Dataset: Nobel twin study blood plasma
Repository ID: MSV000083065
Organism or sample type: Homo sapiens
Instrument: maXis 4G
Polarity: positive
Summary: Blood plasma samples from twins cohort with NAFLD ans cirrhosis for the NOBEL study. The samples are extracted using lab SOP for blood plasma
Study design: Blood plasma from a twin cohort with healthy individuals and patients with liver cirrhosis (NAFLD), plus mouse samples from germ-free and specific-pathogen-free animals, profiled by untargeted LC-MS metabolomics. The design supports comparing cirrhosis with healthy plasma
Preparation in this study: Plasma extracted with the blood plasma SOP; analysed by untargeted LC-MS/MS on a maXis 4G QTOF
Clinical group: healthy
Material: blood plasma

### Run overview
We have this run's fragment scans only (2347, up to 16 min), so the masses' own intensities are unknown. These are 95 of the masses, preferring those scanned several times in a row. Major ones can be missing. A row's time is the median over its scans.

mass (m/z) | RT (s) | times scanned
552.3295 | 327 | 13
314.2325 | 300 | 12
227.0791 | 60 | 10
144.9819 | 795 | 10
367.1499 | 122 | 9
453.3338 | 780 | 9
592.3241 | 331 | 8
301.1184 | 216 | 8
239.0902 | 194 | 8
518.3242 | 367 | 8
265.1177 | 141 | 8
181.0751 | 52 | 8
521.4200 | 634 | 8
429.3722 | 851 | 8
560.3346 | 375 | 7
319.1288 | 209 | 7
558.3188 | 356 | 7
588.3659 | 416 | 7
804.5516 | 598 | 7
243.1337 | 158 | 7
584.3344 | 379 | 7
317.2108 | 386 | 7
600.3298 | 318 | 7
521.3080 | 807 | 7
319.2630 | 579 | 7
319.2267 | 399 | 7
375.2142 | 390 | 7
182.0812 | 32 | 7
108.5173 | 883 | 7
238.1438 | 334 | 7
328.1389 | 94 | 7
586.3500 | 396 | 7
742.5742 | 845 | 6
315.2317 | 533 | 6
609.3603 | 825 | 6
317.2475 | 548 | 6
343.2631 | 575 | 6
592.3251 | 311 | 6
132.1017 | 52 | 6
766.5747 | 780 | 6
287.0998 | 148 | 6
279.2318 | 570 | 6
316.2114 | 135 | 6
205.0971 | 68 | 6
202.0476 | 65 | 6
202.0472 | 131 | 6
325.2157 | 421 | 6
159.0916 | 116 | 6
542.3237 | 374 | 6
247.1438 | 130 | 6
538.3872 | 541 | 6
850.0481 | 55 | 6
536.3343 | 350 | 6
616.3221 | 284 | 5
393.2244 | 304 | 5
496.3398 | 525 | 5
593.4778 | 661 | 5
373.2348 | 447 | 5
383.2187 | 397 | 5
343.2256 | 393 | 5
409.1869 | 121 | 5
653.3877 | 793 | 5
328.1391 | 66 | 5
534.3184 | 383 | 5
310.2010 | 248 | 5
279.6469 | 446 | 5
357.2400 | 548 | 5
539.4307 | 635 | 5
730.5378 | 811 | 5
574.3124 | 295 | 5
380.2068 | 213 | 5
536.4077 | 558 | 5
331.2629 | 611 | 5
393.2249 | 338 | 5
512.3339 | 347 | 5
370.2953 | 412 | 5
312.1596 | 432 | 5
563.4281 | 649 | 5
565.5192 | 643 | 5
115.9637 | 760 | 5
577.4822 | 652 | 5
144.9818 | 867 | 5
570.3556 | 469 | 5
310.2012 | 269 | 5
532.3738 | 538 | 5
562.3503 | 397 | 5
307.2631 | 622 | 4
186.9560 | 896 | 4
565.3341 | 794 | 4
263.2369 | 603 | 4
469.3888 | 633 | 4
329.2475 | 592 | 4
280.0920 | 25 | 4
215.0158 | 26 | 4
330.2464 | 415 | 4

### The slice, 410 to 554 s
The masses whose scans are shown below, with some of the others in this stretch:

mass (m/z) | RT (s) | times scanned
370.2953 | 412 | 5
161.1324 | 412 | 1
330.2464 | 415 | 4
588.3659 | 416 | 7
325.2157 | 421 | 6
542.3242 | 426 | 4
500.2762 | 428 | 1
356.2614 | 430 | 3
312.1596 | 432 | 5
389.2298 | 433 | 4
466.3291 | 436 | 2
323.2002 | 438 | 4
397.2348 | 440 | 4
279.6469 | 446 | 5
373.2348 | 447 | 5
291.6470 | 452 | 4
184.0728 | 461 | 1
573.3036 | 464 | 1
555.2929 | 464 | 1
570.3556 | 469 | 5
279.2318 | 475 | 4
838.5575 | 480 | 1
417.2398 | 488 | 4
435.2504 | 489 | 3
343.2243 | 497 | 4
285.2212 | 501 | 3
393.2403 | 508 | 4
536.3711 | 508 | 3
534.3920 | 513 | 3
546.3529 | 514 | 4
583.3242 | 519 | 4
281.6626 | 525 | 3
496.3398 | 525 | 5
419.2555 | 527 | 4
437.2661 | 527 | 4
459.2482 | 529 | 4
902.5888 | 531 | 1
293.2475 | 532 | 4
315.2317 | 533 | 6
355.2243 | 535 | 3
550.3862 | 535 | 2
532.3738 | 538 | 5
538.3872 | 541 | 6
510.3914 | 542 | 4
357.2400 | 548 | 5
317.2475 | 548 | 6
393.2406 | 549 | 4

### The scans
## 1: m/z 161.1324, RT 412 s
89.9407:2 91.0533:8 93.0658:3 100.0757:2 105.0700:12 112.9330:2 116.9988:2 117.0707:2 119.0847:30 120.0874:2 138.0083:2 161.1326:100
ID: The ion is C12H17+. (p = 1.00). Class: Benzene and substituted derivatives.
Peaks:
- 161.1326 C12H17+ precursor
- 119.0847 C9H11+ (loss of C3H6)
- 105.0700 C8H9+ (loss of C4H8)
- 91.0533 C7H7+ (loss of C5H10)
Possible structures (probability):
- 1-[4-(2-methylpropyl)phenyl]ethan-1-ol, CC(C)Cc1ccc(C(C)O)cc1 as [M+H-H2O]+, p=0.20
- 1-ethenyl-4-(2-methylpropyl)benzene, C=Cc1ccc(CC(C)C)cc1 as [M+H]+, p=0.03
- not listed, p=0.77

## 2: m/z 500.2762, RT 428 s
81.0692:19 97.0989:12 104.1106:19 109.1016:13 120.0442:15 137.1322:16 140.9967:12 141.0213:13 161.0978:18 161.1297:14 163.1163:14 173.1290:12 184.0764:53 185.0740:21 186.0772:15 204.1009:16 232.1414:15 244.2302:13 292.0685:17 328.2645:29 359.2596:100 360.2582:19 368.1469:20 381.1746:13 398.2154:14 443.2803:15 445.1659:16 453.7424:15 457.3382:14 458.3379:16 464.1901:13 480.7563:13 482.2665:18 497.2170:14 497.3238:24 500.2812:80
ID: The ion is best explained as C25H43NO7P+.
Peaks:
- 500.2812 C25H43NO7P+ precursor
- 482.2665 C25H41NO6P+ (loss of H2O)
- 204.1009 C12H14NO2+
- 137.1322 C10H17+
- 120.0442 C7H6NO+
- 109.1016 C8H13+
- 81.0692 C6H9+

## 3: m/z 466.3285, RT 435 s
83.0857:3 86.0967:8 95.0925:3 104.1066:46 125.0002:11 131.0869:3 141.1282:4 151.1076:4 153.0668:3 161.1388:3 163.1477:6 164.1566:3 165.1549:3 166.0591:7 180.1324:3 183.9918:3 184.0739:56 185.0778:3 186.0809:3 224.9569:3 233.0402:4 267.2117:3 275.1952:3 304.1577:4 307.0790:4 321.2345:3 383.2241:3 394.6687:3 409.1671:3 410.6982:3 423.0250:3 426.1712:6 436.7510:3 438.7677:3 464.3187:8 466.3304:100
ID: The ion is C23H49NO6P+.

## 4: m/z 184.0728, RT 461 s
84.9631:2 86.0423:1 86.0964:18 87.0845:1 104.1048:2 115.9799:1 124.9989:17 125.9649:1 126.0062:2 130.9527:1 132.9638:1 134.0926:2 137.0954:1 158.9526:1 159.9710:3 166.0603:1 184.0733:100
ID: The ion is C5H15NO4P+. This scan alone may not settle the call. (p = 0.98).
Peaks:
- 184.0733 C5H15NO4P+ precursor
- 124.9989 C2H6O4P+ (loss of C3H9N)
- 86.0964 C5H12N+ (loss of H3PO4)

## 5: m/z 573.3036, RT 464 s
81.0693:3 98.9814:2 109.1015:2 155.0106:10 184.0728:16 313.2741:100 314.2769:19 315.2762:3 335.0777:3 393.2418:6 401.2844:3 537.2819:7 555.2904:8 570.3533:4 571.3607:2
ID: [M+H]+ of LPI 16:0, C25H49O12P. (p = 0.96).
Peaks:
- 555.2904 C25H48O11P+ (loss of H2O)
- 537.2819 C25H46O10P+ (loss of 2 H2O)
- 313.2741 C19H37O3+
- 155.0106 C3H8O5P+

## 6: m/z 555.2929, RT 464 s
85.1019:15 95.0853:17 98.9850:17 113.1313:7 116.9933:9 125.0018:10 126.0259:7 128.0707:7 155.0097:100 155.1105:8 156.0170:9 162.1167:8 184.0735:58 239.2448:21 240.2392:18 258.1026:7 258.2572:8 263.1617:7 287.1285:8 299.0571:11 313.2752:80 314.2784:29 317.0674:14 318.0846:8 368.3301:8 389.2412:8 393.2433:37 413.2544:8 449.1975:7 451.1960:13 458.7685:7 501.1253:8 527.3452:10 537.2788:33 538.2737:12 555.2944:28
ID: Comes out with scan 5, and together they fit one molecule, C25H49O12P, as [M+H]+ there and [M+H-H2O]+ here. Going by this scan only: Low-mass fragments fit 128.0707 C6H10NO2+, 95.0853 C7H11+.

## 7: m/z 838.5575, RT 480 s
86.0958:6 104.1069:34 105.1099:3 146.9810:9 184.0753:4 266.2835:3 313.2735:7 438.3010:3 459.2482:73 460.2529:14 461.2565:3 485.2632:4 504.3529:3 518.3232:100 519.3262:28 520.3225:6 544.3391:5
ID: Low-mass fragments fit 104.1069 C5H14NO+, 86.0958 C5H12N+. Possible markers: 104.1069 (choline).

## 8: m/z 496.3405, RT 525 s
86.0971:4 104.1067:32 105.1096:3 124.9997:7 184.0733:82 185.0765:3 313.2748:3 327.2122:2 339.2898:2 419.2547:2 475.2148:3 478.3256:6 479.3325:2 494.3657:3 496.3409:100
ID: lysophosphatidylcholine; LPC 16:0; C24H50NO7P; [M+H]+. The spectrum gives chain length, not branching or attachment site.
Peaks:
- 496.3409 C24H51NO7P+ precursor
- 184.0733 C5H15NO4P+
- 124.9997 C2H6O4P+
- 104.1067 C5H14NO+
- 86.0971 C5H12N+

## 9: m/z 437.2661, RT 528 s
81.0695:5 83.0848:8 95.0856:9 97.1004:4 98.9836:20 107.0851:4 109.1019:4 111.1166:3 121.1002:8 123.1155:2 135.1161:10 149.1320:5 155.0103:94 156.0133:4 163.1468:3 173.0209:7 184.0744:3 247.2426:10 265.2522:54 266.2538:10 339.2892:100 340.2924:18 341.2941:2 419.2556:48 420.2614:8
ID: C21H41O7P, [M+H]+: LPA 18:1 or an isomer (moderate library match). Belongs to lysophosphatidic acid.
Peaks:
- 339.2892 C21H39O3+ (loss of H3PO4)
- 265.2522 C18H33O+
- 173.0209 C3H10O6P+
- 163.1468 C12H19+
- 155.0103 C3H8O5P+
- 149.1320 C11H17+
- 135.1161 C10H15+
- 123.1155 C9H15+
- 121.1002 C9H13+
- 111.1166 C8H15+
- 109.1019 C8H13+
- 107.0851 C8H11+
- 98.9836 H4O4P+
- 97.1004 C7H13+
- 95.0856 C7H11+
- 83.0848 C6H11+
- 81.0695 C6H9+

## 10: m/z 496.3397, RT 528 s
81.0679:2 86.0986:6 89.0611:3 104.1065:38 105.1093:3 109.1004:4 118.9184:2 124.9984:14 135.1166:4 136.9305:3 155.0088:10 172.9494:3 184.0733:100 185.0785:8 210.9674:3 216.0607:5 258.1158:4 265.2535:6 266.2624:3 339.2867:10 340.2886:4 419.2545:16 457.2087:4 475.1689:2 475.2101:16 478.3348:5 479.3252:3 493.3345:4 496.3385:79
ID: Lipid: LPC 16:0 (C24H50NO7P, [M+H]+).
Peaks:
- 496.3385 C24H51NO7P+ precursor
- 419.2545 C21H40O6P+
- 184.0733 C5H15NO4P+
- 135.1166 C10H15+
- 104.1065 C5H14NO+

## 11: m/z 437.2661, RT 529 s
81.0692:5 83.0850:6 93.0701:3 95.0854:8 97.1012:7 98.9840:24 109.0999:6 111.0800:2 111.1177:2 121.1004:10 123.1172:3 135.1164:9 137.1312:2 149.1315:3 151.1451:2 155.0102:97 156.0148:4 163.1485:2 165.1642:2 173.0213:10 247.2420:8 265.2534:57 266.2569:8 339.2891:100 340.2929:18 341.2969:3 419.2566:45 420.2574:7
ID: Likely formula C21H41O7P ([M+H]+, ion C21H42O7P+). (p = 0.98). Class: Glycerophospholipids.
Peaks:
- 339.2891 C21H39O3+ (loss of H3PO4)
- 247.2420 C18H31+
- 173.0213 C3H10O6P+
- 155.0102 C3H8O5P+
- 135.1164 C10H15+
- 121.1004 C9H13+
- 98.9840 H4O4P+
- 97.1012 C7H13+
- 95.0854 C7H11+
- 83.0850 C6H11+
- 81.0692 C6H9+

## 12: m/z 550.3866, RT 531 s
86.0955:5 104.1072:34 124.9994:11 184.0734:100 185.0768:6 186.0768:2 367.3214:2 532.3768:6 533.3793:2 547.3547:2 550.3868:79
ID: [M+H]+ of LPC 20:1, C28H56NO7P (rule-based lipid annotation).
Peaks:
- 550.3868 C28H57NO7P+ precursor
- 532.3768 C28H55NO6P+ (loss of H2O)
- 184.0734 C5H15NO4P+
- 124.9994 C2H6O4P+
- 104.1072 C5H14NO+
- 86.0955 C5H12N+

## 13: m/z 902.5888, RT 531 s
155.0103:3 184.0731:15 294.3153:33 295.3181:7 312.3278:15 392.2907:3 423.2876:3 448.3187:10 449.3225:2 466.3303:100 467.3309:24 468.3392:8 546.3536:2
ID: Tentative composition C49H86NNaO10P+. Another ion of the same compound would help confirm this. (p = 0.70).
Peaks:
- 466.3303 C30H44NO3+
- 294.3153 C20H40N+

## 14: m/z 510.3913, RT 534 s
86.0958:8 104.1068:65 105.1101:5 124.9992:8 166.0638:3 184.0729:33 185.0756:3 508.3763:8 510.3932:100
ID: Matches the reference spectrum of LPC O-18:0: C26H56NO6P, ion [M+H]+. Belongs to ether lysophosphatidylcholine.
Peaks:
- 510.3932 C26H57NO6P+ precursor
- 184.0729 C5H15NO4P+
- 124.9992 C2H6O4P+
- 104.1068 C5H14NO+
- 86.0958 C5H12N+

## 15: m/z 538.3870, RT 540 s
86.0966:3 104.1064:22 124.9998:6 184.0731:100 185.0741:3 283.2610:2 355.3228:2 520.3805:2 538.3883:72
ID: Lipid: LPC 19:0 (C27H56NO7P, [M+H]+).
Peaks:
- 538.3883 C27H57NO7P+ precursor
- 184.0731 C5H15NO4P+
- 124.9998 C2H6O4P+
- 104.1064 C5H14NO+

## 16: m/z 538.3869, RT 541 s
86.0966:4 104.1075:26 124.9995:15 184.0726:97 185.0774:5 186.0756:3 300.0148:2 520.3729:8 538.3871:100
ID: Fragments are those of a lysophosphatidylcholine. Mass fits LPC 19:0, C27H56NO7P, as [M+H]+. The spectrum gives chain length, not branching or attachment site.
Peaks:
- 538.3871 C27H57NO7P+ precursor
- 520.3729 C27H55NO6P+ (loss of H2O)
- 184.0726 C5H15NO4P+
- 124.9995 C2H6O4P+
- 104.1075 C5H14NO+
- 86.0966 C5H12N+

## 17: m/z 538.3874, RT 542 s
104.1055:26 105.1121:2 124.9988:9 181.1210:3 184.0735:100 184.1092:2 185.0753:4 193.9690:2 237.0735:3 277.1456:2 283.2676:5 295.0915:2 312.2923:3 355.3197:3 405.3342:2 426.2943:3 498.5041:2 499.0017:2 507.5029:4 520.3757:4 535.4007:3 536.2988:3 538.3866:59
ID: Lipid: LPC 19:0 (C27H56NO7P, [M+H]+).
Peaks:
- 538.3866 C27H57NO7P+ precursor
- 520.3757 C27H55NO6P+ (loss of H2O)
- 184.0735 C5H15NO4P+
- 124.9988 C2H6O4P+

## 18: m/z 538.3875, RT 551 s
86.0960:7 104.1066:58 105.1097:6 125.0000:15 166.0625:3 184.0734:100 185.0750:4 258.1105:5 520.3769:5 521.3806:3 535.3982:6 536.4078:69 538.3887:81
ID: Lipid: LPC 19:0 (C27H56NO7P, [M+H]+).
Peaks:
- 538.3887 C27H57NO7P+ precursor
- 184.0734 C5H15NO4P+
- 125.0000 C2H6O4P+
- 104.1066 C5H14NO+
- 86.0960 C5H12N+

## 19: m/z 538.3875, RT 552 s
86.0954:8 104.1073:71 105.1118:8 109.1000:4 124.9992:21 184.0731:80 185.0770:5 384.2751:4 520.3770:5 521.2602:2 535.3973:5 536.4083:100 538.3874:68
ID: Fragments are those of a lysophosphatidylcholine. Mass fits LPC 19:0, C27H56NO7P, as [M+H]+.
Peaks:
- 538.3874 C27H57NO7P+ precursor
- 184.0731 C5H15NO4P+
- 124.9992 C2H6O4P+
- 104.1073 C5H14NO+
- 86.0954 C5H12N+

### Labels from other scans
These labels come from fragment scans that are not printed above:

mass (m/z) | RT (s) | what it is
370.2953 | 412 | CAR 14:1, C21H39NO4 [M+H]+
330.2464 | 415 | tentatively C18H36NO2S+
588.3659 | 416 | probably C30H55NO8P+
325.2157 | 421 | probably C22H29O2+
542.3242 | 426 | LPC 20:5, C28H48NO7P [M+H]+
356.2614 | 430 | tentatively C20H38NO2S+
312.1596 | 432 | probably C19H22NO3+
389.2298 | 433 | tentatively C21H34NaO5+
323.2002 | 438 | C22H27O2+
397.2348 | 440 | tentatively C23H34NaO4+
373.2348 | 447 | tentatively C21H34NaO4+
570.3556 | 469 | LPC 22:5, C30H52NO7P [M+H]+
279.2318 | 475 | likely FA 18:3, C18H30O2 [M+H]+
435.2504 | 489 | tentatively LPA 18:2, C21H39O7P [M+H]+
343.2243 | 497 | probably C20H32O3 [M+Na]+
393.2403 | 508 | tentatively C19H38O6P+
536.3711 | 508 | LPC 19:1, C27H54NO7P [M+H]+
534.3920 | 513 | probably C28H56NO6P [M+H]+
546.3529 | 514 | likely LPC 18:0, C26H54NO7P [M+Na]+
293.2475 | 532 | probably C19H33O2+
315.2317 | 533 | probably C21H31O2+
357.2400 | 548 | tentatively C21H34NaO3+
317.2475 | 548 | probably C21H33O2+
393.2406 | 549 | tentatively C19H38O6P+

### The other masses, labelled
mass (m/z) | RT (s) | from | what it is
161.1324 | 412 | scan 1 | C12H17+
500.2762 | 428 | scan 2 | C25H43NO7P+
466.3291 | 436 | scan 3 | probably C23H49NO6P+
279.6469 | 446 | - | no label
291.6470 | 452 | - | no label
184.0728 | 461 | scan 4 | probably C5H15NO4P+
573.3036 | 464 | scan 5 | LPI 16:0, C25H49O12P [M+H]+
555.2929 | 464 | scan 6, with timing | probably [M+H-H2O]+ of the molecule that gives 573.3036 (LPI 16:0)
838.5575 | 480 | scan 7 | no label
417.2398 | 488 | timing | probably [M+H-H2O]+ of the molecule that gives 435.2504 (tentatively LPA 18:2)
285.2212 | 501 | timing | probably [M+H-2H2O]+ of the molecule that gives 343.2243 (C20H32O3)
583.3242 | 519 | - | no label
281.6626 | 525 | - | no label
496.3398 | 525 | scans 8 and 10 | LPC 16:0, C24H50NO7P [M+H]+
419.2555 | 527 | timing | probably [M+H-H2O]+ of the molecule that gives 437.2661 (tentatively LPA 18:1 or an isomer)
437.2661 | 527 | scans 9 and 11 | tentatively LPA 18:1 or an isomer, C21H41O7P [M+H]+
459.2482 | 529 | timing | probably [M+Na]+ of the molecule that gives 437.2661 (tentatively LPA 18:1 or an isomer)
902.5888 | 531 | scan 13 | tentatively C49H86NNaO10P+
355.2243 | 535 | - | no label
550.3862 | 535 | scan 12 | LPC 20:1, C28H56NO7P [M+H]+
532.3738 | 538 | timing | probably [M+Na]+ of the molecule that gives 510.3914 (putatively LPC O-18:0)
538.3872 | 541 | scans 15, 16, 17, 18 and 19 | LPC 19:0, C27H56NO7P [M+H]+
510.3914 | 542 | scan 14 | putatively LPC O-18:0, C26H56NO6P [M+H]+

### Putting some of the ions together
- At 464 s, 2 masses probably come from one molecule, LPI 16:0 (C25H49O12P): 573.3036 [M+H]+ and 555.2929 [M+H-H2O]+.
- At 489 s, 2 masses probably come from one molecule, tentatively LPA 18:2 (C21H39O7P): 435.2504 [M+H]+ and 417.2398 [M+H-H2O]+.
- At 497 s, 2 masses probably come from one molecule, C20H32O3: 343.2243 [M+Na]+ and 285.2212 [M+H-2H2O]+.
- At 527 s, 3 masses probably come from one molecule, tentatively LPA 18:1 or an isomer (C21H41O7P): 437.2661 [M+H]+, 459.2482 [M+Na]+ and 419.2555 [M+H-H2O]+.
- At 542 s, 2 masses probably come from one molecule, putatively LPC O-18:0 (C26H56NO6P): 510.3914 [M+H]+ and 532.3738 [M+Na]+.